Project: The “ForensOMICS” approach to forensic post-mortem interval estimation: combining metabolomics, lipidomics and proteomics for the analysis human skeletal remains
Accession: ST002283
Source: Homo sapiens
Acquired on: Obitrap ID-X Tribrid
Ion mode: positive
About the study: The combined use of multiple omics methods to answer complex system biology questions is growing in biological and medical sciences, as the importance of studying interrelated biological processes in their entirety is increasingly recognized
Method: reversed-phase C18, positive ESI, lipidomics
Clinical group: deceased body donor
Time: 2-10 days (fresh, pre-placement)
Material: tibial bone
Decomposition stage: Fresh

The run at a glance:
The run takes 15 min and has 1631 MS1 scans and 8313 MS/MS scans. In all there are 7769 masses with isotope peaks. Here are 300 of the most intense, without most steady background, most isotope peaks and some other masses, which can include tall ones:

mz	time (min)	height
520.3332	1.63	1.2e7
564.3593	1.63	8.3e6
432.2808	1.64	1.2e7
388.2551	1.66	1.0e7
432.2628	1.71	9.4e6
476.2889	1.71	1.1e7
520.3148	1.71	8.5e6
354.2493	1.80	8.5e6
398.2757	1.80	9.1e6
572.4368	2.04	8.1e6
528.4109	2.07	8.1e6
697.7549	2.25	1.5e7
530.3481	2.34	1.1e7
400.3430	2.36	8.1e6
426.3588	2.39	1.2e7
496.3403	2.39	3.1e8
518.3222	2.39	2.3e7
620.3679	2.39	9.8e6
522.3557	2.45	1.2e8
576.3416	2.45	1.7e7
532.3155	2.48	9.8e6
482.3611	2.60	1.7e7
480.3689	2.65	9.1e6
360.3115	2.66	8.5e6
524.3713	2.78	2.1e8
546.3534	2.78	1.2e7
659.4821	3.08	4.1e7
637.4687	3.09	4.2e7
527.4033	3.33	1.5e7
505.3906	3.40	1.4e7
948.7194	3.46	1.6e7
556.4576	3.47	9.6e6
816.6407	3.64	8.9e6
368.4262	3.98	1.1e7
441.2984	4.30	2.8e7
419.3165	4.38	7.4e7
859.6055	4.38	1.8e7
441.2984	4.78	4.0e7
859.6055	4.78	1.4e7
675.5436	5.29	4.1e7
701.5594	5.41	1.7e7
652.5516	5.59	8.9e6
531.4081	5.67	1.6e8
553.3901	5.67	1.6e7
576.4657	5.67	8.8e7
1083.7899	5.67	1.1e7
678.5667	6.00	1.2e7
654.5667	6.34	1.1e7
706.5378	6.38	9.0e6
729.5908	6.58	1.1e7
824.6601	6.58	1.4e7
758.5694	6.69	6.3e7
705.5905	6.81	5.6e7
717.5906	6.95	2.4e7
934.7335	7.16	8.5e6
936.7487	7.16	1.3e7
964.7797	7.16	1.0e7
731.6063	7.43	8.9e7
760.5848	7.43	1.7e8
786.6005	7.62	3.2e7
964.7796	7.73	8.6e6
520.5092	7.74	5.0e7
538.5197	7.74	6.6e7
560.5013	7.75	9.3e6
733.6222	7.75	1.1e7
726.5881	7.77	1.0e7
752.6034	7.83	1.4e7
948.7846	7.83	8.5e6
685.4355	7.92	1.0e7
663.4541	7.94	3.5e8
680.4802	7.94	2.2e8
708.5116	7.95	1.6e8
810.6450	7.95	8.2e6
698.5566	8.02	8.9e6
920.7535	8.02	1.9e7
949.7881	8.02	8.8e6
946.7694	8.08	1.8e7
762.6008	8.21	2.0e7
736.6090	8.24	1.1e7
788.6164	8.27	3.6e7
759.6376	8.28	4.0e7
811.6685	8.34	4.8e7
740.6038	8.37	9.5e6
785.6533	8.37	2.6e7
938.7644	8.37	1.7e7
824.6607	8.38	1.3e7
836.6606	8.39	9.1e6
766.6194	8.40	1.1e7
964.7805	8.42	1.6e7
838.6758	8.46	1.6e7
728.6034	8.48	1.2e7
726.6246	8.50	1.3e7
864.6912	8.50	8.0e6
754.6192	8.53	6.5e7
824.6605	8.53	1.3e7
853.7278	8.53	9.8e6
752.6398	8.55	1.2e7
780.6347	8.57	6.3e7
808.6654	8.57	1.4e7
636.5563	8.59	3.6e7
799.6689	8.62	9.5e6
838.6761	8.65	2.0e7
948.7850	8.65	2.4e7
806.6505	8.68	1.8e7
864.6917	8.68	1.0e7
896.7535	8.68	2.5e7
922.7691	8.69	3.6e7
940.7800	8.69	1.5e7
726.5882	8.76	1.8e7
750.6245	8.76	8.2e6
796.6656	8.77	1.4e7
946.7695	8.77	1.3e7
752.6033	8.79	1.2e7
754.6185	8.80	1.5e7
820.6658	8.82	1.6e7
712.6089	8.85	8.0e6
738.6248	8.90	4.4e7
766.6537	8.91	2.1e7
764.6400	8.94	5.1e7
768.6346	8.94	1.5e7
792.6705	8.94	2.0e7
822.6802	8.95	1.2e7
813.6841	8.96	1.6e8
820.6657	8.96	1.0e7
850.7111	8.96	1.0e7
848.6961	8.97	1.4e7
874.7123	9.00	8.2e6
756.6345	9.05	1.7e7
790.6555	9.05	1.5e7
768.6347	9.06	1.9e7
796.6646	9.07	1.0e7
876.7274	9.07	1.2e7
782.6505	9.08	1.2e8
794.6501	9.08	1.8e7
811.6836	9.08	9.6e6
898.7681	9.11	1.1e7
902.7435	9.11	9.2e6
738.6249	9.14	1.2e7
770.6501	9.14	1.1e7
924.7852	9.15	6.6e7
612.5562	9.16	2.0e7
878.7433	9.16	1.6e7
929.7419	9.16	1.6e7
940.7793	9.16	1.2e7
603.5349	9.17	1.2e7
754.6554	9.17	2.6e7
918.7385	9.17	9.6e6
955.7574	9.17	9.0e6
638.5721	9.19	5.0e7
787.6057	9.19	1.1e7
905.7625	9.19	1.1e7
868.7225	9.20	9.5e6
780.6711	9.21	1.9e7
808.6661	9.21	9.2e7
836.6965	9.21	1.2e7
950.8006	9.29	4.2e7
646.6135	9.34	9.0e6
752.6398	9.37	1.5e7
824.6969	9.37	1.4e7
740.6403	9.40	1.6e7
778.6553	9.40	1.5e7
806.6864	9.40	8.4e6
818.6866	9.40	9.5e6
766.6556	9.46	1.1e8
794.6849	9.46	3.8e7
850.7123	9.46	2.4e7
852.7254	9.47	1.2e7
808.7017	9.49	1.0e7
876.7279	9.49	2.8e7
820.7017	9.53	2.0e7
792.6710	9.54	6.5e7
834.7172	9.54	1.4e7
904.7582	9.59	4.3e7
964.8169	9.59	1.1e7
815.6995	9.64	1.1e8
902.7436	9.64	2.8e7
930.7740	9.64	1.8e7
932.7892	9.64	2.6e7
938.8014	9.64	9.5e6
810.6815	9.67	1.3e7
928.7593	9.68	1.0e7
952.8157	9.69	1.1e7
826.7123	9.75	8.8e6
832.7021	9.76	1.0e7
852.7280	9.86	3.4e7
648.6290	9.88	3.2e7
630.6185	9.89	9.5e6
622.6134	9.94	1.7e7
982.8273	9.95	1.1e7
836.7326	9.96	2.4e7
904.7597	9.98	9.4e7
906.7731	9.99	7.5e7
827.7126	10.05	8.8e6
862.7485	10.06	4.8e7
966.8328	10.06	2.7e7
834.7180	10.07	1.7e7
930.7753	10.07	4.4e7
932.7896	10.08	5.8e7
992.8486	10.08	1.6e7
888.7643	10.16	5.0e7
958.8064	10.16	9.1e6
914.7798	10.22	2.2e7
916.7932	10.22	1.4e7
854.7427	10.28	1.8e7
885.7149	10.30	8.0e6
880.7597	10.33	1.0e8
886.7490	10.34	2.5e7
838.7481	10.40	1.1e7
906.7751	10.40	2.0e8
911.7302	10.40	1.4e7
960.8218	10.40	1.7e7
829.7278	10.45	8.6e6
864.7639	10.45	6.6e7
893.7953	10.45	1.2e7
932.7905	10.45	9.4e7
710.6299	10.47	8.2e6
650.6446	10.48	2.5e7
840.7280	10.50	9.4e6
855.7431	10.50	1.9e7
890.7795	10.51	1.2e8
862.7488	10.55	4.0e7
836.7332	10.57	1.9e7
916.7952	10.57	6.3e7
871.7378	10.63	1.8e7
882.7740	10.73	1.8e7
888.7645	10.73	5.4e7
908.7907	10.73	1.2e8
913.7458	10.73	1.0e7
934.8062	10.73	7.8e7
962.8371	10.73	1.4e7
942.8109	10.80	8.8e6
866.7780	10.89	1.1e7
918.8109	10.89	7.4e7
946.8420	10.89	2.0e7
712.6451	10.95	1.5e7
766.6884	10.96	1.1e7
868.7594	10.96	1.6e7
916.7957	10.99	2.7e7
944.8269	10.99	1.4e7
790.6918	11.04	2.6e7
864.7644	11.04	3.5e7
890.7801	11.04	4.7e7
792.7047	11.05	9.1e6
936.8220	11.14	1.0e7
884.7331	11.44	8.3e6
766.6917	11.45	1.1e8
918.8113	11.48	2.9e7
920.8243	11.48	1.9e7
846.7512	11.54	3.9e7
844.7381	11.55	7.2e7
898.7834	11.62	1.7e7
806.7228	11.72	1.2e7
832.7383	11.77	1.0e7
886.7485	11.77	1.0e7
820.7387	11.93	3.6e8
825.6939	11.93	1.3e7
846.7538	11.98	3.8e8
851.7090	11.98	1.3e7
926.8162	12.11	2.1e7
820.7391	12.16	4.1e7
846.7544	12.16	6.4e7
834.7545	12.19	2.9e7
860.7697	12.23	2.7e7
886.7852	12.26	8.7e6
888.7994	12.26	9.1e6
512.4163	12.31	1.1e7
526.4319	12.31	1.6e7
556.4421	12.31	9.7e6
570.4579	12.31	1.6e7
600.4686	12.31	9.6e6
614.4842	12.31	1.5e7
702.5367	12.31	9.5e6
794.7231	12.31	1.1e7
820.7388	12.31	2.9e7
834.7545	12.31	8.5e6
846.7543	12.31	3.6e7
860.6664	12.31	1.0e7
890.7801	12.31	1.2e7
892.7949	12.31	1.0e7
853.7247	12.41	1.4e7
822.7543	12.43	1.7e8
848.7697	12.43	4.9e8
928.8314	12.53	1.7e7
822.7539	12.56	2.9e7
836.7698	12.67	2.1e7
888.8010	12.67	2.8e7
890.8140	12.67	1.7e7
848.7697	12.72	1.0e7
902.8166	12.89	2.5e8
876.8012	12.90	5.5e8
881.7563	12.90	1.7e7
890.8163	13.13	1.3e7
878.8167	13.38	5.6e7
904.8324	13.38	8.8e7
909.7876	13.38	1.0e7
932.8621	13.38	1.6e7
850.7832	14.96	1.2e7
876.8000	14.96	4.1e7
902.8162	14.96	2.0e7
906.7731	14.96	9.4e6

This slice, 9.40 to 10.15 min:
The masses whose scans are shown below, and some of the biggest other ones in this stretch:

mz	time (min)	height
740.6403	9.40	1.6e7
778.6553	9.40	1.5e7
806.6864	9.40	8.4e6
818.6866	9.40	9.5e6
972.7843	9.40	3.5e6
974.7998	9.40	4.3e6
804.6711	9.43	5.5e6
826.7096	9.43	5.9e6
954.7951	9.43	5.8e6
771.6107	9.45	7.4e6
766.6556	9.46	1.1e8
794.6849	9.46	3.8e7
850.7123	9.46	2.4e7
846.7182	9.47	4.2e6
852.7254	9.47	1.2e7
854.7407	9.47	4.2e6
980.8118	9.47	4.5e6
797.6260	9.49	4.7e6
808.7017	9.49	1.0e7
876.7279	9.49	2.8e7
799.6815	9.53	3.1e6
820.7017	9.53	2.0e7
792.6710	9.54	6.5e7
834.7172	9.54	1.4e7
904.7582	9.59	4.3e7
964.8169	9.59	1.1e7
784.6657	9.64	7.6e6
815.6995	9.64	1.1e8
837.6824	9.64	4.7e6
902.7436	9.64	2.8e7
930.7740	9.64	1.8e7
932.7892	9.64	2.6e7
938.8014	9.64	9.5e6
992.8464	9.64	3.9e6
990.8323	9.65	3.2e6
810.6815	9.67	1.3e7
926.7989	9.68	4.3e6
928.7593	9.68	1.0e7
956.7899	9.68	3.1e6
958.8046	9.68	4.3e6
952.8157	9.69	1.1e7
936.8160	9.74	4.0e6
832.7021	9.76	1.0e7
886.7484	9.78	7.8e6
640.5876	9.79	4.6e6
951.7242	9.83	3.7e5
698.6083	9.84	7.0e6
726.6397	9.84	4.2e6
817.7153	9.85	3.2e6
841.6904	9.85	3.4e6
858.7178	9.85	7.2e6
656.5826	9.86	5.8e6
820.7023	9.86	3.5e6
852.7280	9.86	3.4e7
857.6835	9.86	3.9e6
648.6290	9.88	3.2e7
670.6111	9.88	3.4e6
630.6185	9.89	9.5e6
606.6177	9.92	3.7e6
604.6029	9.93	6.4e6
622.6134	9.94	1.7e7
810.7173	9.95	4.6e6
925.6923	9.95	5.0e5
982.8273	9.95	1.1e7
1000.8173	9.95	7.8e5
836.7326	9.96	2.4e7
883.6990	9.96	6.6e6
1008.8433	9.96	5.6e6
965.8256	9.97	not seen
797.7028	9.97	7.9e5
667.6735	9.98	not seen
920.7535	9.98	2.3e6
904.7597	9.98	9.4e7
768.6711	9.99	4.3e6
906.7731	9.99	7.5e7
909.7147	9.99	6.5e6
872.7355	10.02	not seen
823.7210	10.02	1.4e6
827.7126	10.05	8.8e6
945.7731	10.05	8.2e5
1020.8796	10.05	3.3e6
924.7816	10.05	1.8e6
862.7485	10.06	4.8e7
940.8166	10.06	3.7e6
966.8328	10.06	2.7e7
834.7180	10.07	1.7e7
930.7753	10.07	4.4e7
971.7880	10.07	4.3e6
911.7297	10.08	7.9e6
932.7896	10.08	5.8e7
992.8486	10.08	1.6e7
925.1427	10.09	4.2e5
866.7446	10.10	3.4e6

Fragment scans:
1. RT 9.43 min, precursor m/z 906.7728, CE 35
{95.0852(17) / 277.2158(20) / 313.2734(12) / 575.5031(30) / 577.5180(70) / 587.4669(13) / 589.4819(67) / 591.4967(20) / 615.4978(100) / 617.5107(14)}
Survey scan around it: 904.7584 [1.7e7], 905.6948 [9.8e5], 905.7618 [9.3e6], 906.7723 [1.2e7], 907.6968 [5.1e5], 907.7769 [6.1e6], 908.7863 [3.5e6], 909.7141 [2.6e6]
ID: Tentative composition C55H104NO8+. Confidence 0.89. Likely class: Glycerolipids.
Peaks:
95.0852 C7H11+
277.2158 C18H29O2+
313.2734 C19H37O3+
575.5031 C37H67O4+
577.5180 C37H69O4+
589.4819 C37H65O5+
591.4967 C37H67O5+
617.5107 C39H69O5+

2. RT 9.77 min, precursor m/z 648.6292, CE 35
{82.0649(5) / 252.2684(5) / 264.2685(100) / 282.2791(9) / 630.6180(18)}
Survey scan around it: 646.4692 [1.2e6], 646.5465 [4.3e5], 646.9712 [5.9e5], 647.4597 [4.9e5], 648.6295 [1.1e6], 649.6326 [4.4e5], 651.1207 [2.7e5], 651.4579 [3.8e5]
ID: The fragments point to ceramide: Cer 18:1;O2/24:1, C42H81NO3, [M+H]+.
Peaks:
82.0649 C5H8N+
252.2684 C17H34N+
264.2685 C18H34N+
282.2791 C18H36NO+
630.6180 C42H80NO2+ (loss of H2O)

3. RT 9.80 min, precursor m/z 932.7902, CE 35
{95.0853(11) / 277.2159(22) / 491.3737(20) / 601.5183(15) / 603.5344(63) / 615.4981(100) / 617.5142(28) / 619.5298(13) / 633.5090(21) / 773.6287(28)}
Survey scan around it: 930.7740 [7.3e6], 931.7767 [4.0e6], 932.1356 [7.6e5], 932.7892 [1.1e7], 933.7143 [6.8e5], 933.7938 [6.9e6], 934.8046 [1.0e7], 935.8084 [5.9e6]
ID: Tentative composition C57H106NO8+.
Peaks:
95.0853 C7H11+
277.2159 C18H29O2+
491.3737 C30H51O5+
601.5183 C39H69O4+
603.5344 C39H71O4+
615.4981 C39H67O5+
617.5142 C39H69O5+
619.5298 C39H71O5+
633.5090 C39H69O6+
773.6287 C48H85O7+ (loss of C9H21NO)

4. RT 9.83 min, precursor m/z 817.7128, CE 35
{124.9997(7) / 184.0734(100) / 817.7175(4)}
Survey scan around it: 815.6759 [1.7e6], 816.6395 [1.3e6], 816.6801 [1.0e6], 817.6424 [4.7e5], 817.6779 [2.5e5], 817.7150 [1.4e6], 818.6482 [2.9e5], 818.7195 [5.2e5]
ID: sphingomyelin; SM 42:0;O2; C47H97N2O6P; [M+H]+.
Peaks:
124.9997 C2H6O4P+
184.0734 C5H15NO4P+
817.7175 precursor

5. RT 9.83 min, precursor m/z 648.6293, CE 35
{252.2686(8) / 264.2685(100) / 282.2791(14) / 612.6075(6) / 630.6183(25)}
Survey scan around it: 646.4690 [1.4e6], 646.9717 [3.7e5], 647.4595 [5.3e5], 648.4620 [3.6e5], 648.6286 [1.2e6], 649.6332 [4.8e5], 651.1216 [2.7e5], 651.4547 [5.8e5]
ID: ceramide; Cer 18:1;O2/24:1; C42H81NO3; [M+H]+.
Peaks:
252.2686 C17H34N+
264.2685 C18H34N+
282.2791 C18H36NO+
612.6075 C42H78NO+ (loss of 2 H2O)
630.6183 C42H80NO2+ (loss of H2O)

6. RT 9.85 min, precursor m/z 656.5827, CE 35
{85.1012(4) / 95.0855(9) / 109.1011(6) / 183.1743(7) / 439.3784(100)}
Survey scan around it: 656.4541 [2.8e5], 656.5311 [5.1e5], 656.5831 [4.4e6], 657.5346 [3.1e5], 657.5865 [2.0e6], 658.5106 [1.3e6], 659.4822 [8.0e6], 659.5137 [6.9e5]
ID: [M+NH4]+ of TG 36:0, C39H74O6 (rule-based lipid annotation).
Peaks:
85.1012 C6H13+
95.0855 C7H11+
109.1011 C8H13+
183.1743 C12H23O+
439.3784 C27H51O4+

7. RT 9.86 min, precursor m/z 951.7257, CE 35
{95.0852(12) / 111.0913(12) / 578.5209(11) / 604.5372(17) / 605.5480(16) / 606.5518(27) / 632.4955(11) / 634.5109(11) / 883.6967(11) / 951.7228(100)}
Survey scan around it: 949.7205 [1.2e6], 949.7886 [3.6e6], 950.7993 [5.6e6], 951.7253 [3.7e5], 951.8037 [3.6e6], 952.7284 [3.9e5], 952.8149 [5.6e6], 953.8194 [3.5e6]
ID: Small ions: 111.0913 C6H11N2+, 95.0852 C7H11+. No confident formula. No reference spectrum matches. The spectrum may be mixed.

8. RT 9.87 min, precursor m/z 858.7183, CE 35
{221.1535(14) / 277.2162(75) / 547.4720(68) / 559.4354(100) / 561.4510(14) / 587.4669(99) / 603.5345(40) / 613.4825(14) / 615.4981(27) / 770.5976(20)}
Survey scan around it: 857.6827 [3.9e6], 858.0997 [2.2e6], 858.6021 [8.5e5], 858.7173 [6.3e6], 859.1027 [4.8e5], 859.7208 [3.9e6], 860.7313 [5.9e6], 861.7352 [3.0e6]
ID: Tentative composition C51H97NNaO7+. This ion alone may not settle the call.

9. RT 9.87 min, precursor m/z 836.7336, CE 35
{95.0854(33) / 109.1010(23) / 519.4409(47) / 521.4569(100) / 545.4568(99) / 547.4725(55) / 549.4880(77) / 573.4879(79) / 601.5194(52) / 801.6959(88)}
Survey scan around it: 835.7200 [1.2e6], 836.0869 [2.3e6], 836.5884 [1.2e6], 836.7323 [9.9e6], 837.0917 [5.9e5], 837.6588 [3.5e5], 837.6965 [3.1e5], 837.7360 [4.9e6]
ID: Tentative composition C51H98NO7+.
Peaks:
95.0854 C7H11+
109.1010 C8H13+
519.4409 C33H59O4+
521.4569 C33H61O4+
547.4725 C35H63O4+
549.4880 C35H65O4+
801.6959 C51H93O6+ (loss of H2O + NH3)

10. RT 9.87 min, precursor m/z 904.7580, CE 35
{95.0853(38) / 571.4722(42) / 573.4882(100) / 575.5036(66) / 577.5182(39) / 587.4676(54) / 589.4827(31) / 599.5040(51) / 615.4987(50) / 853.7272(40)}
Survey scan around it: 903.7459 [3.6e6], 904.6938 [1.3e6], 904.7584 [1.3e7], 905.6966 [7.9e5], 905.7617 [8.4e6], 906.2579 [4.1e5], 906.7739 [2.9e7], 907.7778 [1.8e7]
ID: Tentative composition C55H102NO8+.
Peaks:
95.0853 C7H11+
571.4722 C37H63O4+
573.4882 C37H65O4+
575.5036 C37H67O4+
577.5182 C37H69O4+
587.4676 C37H63O5+
589.4827 C37H65O5+
599.5040 C39H67O4+
615.4987 C39H67O5+

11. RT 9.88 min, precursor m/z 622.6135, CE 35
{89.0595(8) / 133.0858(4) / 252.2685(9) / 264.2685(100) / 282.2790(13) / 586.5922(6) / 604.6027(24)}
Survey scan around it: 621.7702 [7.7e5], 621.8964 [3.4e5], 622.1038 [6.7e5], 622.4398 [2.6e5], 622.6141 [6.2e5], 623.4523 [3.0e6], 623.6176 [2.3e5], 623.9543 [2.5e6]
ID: A weak lead: Cer 40:1;O2, C40H79NO3, [M+H]+. Confidence 0.55. The spectrum may be mixed.
Peaks:
252.2685 C17H34N+
264.2685 C18H34N+
282.2790 C18H36NO+
586.5922 C40H76NO+ (loss of 2 H2O)
604.6027 C40H78NO2+ (loss of H2O)

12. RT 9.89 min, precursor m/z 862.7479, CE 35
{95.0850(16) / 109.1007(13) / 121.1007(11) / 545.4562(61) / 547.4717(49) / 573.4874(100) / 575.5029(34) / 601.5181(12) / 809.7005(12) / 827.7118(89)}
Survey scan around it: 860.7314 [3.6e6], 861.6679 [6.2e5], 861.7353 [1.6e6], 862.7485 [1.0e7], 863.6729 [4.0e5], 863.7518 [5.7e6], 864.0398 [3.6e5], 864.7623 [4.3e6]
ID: Tentative composition C53H100NO7+.
Peaks:
95.0850 C7H11+
109.1007 C8H13+
121.1007 C9H13+
545.4562 C35H61O4+
547.4717 C35H63O4+
573.4874 C37H65O4+
575.5029 C37H67O4+
601.5181 C39H69O4+
809.7005 C53H93O5+ (loss of 2 H2O + NH3)
827.7118 C53H95O6+ (loss of H2O + NH3)

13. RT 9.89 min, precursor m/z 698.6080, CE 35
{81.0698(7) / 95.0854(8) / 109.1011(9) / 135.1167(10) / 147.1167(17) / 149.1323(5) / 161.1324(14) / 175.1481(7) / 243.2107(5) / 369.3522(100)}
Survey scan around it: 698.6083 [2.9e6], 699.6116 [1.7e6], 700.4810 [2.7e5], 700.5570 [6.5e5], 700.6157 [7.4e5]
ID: Ion C45H80NO4+, likely [M+NH4]+ of C45H76O4; structure open. Confidence 0.81.
Peaks:
81.0698 C6H9+
95.0854 C7H11+
109.1011 C8H13+
135.1167 C10H15+
147.1167 C11H15+
149.1323 C11H17+
161.1324 C12H17+
175.1481 C13H19+
243.2107 C18H27+
369.3522 C27H45+

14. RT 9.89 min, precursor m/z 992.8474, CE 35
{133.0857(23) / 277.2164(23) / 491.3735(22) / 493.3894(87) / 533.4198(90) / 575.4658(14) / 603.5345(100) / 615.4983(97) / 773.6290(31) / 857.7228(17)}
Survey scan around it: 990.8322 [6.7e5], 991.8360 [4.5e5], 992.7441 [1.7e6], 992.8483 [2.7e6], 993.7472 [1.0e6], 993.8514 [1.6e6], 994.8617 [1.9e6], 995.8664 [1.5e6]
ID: No confident formula. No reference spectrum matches.

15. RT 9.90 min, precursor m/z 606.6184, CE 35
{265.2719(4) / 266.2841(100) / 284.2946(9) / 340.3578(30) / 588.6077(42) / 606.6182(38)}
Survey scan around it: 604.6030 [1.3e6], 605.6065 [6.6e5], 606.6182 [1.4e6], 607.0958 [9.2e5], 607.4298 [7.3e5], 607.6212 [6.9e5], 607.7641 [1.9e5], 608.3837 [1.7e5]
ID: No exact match. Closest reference: Cer 40:1;O2 ([M+H]+ 622.6133), shifted by -15.9949 (-O). Formula C40H79NO2, [M+H]+. Most simply one oxygen fewer (a deoxy form), position undetermined. Treat the relationship as a lead only.
Peaks:
266.2841 C18H36N+
284.2946 C18H38NO+
340.3578 C22H46NO+
588.6077 C40H78NO+ (loss of H2O)
606.6182 precursor

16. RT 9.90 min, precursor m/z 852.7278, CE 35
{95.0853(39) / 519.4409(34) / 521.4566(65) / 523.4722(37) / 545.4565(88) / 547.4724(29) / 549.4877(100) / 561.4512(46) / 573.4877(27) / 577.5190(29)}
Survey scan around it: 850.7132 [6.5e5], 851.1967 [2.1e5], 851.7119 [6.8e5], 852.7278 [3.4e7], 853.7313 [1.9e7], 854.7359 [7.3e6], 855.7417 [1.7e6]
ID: Ion C51H98NO8+, likely [M+NH4]+ of C51H94O8; structure open. Confidence 0.72.
Peaks:
95.0853 C7H11+
519.4409 C33H59O4+
521.4566 C33H61O4+
523.4722 C33H63O4+
547.4724 C35H63O4+
549.4877 C35H65O4+
577.5190 C37H69O4+

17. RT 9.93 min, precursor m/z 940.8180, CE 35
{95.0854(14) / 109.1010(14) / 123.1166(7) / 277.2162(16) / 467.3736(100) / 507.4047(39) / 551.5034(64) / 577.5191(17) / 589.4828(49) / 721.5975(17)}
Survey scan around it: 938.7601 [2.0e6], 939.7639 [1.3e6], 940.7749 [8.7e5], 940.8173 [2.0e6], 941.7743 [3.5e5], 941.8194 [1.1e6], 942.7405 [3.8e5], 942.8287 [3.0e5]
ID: Small ions: 123.1166 C9H15+, 109.1010 C8H13+, 95.0854 C7H11+. No confident formula. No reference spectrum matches.

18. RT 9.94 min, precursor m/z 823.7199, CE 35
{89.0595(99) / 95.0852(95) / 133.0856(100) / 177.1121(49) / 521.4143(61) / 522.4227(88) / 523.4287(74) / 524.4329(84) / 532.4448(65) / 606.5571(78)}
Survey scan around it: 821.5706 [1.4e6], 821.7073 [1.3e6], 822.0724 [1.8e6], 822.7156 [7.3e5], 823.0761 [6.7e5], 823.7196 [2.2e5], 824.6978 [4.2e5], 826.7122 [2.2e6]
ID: Tentative composition C50H96NO7+. The selected precursor is its M+1 isotope peak. The spectrum may be mixed.

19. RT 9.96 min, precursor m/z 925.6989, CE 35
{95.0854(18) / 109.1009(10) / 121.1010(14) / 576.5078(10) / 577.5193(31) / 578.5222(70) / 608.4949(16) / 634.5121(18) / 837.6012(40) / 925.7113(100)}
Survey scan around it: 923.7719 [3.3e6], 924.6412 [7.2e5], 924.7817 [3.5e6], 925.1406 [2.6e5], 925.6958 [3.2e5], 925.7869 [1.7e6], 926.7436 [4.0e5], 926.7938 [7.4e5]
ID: Comes out with scan 10, and together they fit one molecule, C55H98O8, as [M+NH4]+ there and [M+K]+ here. Going by this scan only: Small ions: 121.1010 C9H13+, 109.1009 C8H13+, 95.0854 C7H11+. No confident formula. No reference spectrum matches. The spectrum may be mixed.

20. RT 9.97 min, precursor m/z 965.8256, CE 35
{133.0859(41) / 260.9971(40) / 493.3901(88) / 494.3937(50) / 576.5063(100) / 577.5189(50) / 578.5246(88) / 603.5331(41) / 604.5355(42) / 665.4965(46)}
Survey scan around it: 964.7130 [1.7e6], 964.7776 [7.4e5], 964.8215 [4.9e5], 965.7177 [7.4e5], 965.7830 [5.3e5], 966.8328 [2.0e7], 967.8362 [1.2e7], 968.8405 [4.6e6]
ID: No confident formula. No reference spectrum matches.

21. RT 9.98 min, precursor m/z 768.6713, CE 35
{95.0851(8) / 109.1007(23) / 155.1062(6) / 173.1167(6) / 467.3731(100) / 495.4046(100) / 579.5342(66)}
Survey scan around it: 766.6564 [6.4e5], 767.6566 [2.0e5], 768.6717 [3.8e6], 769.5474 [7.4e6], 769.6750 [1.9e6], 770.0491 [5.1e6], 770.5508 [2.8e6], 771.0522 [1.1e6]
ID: Tentative composition C46H90NO7+.
Peaks:
95.0851 C7H11+
109.1007 C8H13+
155.1062 C9H15O2+
173.1167 C9H17O3+
467.3731 C28H51O5+
495.4046 C30H55O5+
579.5342 C37H71O4+ (loss of C9H19NO3)

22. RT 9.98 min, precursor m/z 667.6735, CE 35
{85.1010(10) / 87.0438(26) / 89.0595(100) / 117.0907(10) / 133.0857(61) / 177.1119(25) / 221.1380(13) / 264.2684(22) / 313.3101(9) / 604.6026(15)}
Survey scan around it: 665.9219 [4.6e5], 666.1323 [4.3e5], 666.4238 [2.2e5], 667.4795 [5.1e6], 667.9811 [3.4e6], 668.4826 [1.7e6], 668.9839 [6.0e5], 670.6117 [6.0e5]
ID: A weak lead: Cer 42:1;O2, C42H83NO3, [M+NH4]+. This scan alone may not settle the call. Confidence 0.77.
Peaks:
85.1010 C6H13+
87.0438 C4H7O2+
117.0907 C6H13O2+
264.2684 C18H34N+
313.3101 C20H41O2+
604.6026 C40H78NO2+

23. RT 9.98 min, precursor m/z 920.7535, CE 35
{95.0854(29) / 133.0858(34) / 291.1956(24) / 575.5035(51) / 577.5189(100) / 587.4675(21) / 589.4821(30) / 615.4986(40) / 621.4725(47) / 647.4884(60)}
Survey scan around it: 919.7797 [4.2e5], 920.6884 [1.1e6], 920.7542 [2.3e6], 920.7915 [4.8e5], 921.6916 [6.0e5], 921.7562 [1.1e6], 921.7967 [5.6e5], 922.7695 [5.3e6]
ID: Small ions: 95.0854 C7H11+. No confident formula. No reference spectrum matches.

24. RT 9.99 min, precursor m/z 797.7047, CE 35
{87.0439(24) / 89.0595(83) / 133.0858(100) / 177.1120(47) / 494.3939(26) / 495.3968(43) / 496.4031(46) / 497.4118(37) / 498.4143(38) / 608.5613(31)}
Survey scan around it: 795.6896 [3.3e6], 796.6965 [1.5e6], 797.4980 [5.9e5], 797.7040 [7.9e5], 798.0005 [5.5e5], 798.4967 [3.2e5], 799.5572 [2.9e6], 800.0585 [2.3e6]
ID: Small ions: 89.0595 C4H9O2+, 87.0439 C4H7O2+. No confident formula. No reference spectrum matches. The spectrum may be mixed.

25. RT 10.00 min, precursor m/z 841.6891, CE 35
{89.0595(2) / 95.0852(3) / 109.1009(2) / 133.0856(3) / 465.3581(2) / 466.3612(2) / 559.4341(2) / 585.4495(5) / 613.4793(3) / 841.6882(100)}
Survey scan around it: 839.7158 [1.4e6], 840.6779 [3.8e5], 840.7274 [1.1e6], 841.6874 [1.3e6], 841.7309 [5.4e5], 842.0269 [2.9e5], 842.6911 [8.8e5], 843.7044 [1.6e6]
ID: Tentative composition C51H94NaO7+.
Peaks:
95.0852 C7H11+
109.1009 C8H13+
465.3581 C28H49O5+
585.4495 C35H62NaO5+
613.4793 C37H66NaO5+
841.6882 precursor

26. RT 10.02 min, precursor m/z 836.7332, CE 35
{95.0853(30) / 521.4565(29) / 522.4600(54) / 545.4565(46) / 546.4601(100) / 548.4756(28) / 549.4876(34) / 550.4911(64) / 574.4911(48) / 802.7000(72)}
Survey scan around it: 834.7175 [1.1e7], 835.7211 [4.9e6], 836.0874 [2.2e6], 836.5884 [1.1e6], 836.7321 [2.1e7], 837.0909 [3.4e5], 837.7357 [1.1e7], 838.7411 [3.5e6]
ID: The ion is C51H98NO7+.

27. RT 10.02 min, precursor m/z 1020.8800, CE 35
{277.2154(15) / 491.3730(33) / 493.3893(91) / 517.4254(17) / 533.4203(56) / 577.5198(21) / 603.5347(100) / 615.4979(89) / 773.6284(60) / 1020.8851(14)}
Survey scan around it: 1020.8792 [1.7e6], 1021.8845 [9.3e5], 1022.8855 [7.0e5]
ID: No confident formula. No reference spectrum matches.

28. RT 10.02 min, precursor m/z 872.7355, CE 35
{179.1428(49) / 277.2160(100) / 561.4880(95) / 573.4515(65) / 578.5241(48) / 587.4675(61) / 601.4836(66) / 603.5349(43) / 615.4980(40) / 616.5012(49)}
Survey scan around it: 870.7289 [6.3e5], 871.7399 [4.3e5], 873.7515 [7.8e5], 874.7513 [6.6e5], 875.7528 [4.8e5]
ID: Ion C54H98NO7+, likely [M+NH4]+ of C54H94O7; structure open. Confidence 0.85.
Peaks:
179.1428 C12H19O+
277.2160 C18H29O2+
561.4880 C36H65O4+
573.4515 C36H61O5+
587.4675 C37H63O5+
601.4836 C38H65O5+
603.5349 C39H71O4+
615.4980 C39H67O5+

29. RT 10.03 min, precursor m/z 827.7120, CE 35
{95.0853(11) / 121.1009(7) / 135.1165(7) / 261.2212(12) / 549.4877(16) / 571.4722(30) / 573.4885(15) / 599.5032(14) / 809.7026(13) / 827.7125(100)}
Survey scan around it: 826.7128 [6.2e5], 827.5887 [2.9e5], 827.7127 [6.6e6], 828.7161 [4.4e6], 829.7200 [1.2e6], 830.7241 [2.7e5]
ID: Comes out with scan 12, which has this ion among its fragments, so it may be a piece formed before the scan. Without that clue: Ion C53H95O6+, likely [M+H]+ of C53H94O6; structure open. Confidence 0.84. Likely class: Glycerolipids.
Peaks:
95.0853 C7H11+
121.1009 C9H13+
135.1165 C10H15+
261.2212 C18H29O+
549.4877 C35H65O4+
571.4722 C37H63O4+
573.4885 C37H65O4+
599.5032 C39H67O4+
809.7026 C53H93O5+ (loss of H2O)
827.7125 precursor

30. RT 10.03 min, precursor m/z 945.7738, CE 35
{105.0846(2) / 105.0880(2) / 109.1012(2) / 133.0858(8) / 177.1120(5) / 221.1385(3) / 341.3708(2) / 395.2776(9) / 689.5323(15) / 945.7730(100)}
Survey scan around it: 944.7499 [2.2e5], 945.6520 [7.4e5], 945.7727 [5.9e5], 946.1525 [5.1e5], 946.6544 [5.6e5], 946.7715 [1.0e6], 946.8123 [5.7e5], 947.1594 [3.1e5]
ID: Small ions: 109.1012 C8H13+. No confident formula. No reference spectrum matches. The spectrum may be mixed.

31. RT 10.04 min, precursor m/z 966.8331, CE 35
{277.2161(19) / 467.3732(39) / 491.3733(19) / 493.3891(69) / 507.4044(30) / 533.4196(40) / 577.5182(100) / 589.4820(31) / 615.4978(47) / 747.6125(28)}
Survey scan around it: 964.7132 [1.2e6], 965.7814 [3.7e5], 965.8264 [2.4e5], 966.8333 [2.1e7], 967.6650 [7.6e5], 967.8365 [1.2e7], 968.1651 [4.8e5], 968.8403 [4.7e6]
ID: No confident formula. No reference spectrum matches.

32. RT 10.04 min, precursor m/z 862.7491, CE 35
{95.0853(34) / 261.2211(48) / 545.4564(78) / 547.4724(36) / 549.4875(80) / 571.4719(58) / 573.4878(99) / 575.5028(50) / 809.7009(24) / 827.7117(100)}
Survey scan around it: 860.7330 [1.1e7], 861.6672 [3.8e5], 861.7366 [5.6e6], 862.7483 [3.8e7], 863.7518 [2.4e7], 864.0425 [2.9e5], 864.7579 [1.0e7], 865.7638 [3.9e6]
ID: Ion C53H100NO7+, likely [M+NH4]+ of C53H96O7; structure open. Confidence 0.97.
Peaks:
95.0853 C7H11+
261.2211 C18H29O+
545.4564 C35H61O4+
547.4724 C35H63O4+
549.4875 C35H65O4+
573.4878 C37H65O4+
575.5028 C37H67O4+
809.7009 C53H93O5+ (loss of 2 H2O + NH3)
827.7117 C53H95O6+ (loss of H2O + NH3)

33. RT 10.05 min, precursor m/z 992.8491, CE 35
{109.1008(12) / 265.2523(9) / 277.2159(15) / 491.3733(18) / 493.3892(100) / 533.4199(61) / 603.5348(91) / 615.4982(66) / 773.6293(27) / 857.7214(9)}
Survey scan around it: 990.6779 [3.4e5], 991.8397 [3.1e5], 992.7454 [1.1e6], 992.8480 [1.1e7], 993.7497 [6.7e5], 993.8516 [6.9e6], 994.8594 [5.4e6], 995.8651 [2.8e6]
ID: Small ions: 109.1008 C8H13+. No confident formula. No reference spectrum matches.

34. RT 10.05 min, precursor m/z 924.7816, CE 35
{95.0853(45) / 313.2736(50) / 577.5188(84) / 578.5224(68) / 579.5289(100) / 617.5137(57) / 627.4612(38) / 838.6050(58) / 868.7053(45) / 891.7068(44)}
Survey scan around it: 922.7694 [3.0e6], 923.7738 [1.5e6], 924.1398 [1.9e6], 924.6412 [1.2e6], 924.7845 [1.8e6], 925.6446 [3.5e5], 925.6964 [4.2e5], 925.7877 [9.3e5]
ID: Tentative composition C55H104NO9+. The selected precursor is its M+2 isotope peak. Confidence 0.52. The spectrum may be mixed.

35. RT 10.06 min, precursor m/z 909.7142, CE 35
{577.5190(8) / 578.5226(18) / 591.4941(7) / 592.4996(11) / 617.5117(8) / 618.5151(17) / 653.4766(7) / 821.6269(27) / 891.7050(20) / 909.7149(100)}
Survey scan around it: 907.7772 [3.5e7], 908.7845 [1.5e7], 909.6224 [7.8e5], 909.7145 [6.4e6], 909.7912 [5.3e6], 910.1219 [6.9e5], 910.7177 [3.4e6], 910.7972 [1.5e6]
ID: Elutes with scan 10, and together they fit one molecule, C55H98O8, as [M+NH4]+ there and [M+Na]+ here. So this ion is probably C55H98NaO8+.
Peaks:
577.5190 C37H69O4+
591.4941 C35H68NaO5+
653.4766 C39H66NaO6+
821.6269 C50H86NaO7+ (loss of C5H12O)
891.7050 C55H96NaO7+ (loss of H2O)
909.7149 precursor

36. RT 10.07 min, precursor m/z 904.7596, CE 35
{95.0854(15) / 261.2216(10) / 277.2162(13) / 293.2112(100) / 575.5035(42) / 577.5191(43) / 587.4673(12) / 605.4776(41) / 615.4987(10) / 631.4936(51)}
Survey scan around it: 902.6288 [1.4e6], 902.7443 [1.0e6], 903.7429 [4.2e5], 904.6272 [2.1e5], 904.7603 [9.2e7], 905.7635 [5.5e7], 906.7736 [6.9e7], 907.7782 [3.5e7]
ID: Tentative composition C55H102NO8+.
Peaks:
95.0854 C7H11+
261.2216 C18H29O+
277.2162 C18H29O2+
293.2112 C18H29O3+
575.5035 C37H67O4+
577.5191 C37H69O4+
587.4673 C37H63O5+
605.4776 C37H65O6+
615.4987 C39H67O5+
631.4936 C39H67O6+

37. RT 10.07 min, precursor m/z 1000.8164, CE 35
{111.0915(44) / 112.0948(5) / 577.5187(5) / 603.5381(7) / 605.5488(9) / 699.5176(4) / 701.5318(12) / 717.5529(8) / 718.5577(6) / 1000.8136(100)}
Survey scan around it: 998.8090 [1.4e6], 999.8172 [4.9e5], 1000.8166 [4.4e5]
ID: Small ions: 111.0915 C6H11N2+. No confident formula. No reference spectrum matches.

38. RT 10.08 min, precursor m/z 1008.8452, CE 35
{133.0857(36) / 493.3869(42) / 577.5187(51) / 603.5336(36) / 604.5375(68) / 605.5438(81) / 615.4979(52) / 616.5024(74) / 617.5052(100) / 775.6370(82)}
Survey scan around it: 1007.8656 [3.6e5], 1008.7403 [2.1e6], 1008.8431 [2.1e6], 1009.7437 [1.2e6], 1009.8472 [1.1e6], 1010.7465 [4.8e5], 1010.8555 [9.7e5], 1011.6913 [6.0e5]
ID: No confident formula. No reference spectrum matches.

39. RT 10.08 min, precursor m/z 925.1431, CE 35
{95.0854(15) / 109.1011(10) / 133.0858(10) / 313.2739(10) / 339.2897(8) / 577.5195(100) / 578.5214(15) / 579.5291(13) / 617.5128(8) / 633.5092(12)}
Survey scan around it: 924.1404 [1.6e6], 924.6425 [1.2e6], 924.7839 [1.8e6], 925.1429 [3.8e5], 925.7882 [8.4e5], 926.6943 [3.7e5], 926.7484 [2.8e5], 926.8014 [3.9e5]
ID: Small ions: 109.1011 C8H13+, 95.0854 C7H11+. No confident formula. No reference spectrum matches. The spectrum may be mixed.

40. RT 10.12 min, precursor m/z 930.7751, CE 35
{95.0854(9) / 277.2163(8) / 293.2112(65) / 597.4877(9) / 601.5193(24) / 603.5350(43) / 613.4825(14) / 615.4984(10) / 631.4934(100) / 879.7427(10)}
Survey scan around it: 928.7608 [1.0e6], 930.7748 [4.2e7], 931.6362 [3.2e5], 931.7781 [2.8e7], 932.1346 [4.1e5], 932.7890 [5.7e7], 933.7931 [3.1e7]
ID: [M+NH4]+ of C57H100O8. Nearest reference: TG 54:5;O2; the fit is partial.
Peaks:
293.2112 C18H29O3+
601.5193 C39H69O4+
603.5350 C39H71O4+
613.4825 C39H65O5+
631.4934 C39H67O6+

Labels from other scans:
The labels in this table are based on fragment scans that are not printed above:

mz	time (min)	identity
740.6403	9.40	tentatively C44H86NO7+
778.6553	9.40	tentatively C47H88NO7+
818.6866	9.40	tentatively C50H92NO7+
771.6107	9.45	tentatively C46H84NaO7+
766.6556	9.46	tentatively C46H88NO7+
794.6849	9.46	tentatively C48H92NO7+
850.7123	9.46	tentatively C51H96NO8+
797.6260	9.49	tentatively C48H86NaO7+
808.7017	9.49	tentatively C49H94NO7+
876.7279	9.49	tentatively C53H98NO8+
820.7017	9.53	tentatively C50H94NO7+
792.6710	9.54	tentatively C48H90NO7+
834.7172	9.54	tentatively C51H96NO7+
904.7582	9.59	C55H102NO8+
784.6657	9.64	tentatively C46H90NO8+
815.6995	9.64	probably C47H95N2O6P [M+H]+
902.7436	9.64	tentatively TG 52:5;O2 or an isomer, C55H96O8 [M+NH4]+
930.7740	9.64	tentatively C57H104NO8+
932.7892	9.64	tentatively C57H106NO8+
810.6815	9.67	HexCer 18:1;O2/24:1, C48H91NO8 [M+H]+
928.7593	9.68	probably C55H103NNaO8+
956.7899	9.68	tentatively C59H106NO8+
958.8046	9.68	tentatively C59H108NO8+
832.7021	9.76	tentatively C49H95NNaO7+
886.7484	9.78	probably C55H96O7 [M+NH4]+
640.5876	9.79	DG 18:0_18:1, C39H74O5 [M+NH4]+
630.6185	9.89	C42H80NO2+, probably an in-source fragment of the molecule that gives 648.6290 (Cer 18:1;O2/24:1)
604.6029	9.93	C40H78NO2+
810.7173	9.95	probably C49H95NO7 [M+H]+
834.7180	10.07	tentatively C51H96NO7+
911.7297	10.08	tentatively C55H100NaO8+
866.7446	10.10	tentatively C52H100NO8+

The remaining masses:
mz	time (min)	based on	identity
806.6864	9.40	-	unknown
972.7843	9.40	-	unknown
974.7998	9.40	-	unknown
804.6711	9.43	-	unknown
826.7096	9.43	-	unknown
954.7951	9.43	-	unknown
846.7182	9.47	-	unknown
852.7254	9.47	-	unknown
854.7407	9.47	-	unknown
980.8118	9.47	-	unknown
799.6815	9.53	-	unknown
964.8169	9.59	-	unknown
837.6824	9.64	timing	probably [M+Na]+ of the molecule that gives 815.6995 (C47H95N2O6P)
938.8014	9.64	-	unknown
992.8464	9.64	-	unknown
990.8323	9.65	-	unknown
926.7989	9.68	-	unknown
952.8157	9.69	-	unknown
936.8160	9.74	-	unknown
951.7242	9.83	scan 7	unknown
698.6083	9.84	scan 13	probably C45H76O4 [M+NH4]+
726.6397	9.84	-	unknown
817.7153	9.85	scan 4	SM 42:0;O2, C47H97N2O6P [M+H]+
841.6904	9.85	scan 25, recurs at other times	tentatively C51H94NaO7+ (perhaps background, or a peak's tail)
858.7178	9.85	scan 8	tentatively C51H97NNaO7+
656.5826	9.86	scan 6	TG 36:0, C39H74O6 [M+NH4]+
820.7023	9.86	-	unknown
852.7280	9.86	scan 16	probably C51H94O8 [M+NH4]+
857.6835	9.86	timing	probably [M+Na]+ of the molecule that gives 852.7280 (C51H94O8)
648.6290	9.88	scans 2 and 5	Cer 18:1;O2/24:1, C42H81NO3 [M+H]+
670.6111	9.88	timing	probably [M+Na]+ of the molecule that gives 648.6290 (Cer 18:1;O2/24:1)
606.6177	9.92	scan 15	probably C40H79NO2 [M+H]+
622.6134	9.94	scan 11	tentatively Cer 40:1;O2, C40H79NO3 [M+H]+ (the spectrum may be mixed)
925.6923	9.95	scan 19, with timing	probably [M+K]+ of the molecule that gives 904.7597 (tentatively C55H98O8)
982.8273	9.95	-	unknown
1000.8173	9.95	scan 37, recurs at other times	unknown (perhaps background, or a peak's tail)
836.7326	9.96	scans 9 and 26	tentatively C51H98NO7+
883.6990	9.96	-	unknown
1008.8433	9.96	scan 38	unknown
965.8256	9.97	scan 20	unknown
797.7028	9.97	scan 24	unknown
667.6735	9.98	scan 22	tentatively Cer 42:1;O2, C42H83NO3 [M+NH4]+ (not in the survey scan, so doubtful)
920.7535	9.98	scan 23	unknown
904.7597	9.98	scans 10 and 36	tentatively C55H102NO8+, which with 909.7147 and 925.6923 fits [M+NH4]+ of C55H98O8
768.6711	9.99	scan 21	tentatively C46H90NO7+
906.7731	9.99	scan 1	tentatively C55H104NO8+
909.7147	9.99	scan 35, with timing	probably [M+Na]+ of the molecule that gives 904.7597 (tentatively C55H98O8)
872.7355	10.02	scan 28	probably C54H94O7 [M+NH4]+ (not in the survey scan, so doubtful)
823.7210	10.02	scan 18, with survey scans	probably an isotope peak of 822.7170
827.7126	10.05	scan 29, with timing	probably [M+H-H2O]+ of the molecule that gives 862.7485 (C53H96O7)
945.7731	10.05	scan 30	unknown
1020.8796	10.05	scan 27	unknown
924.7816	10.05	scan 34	perhaps an isotope peak of C55H104NO9+
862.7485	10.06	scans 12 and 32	probably C53H96O7 [M+NH4]+
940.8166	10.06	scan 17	unknown
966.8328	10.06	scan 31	unknown
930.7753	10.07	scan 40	tentatively TG 54:5;O2 or an isomer, C57H100O8 [M+NH4]+
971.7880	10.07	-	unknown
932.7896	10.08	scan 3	tentatively C57H106NO8+
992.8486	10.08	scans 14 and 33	unknown
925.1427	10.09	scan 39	unknown

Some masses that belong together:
- At 9.64 min, 2 masses probably come from one molecule, C47H95N2O6P: 815.6995 [M+H]+ and 837.6824 [M+Na]+.
- At 9.86 min, 2 masses probably come from one molecule, C51H94O8: 852.7280 [M+NH4]+ and 857.6835 [M+Na]+.
- At 9.88 min, 3 masses probably come from one molecule, Cer 18:1;O2/24:1 (C42H81NO3): 648.6290 [M+H]+, 670.6111 [M+Na]+ and 630.6185 fragment.
- At 9.98 min, 3 masses probably come from one molecule, C55H98O8: 904.7597 [M+NH4]+, 909.7147 [M+Na]+ and 925.6923 [M+K]+.
- At 10.06 min, 2 masses probably come from one molecule, C53H96O7: 862.7485 [M+NH4]+ and 827.7126 [M+H-H2O]+.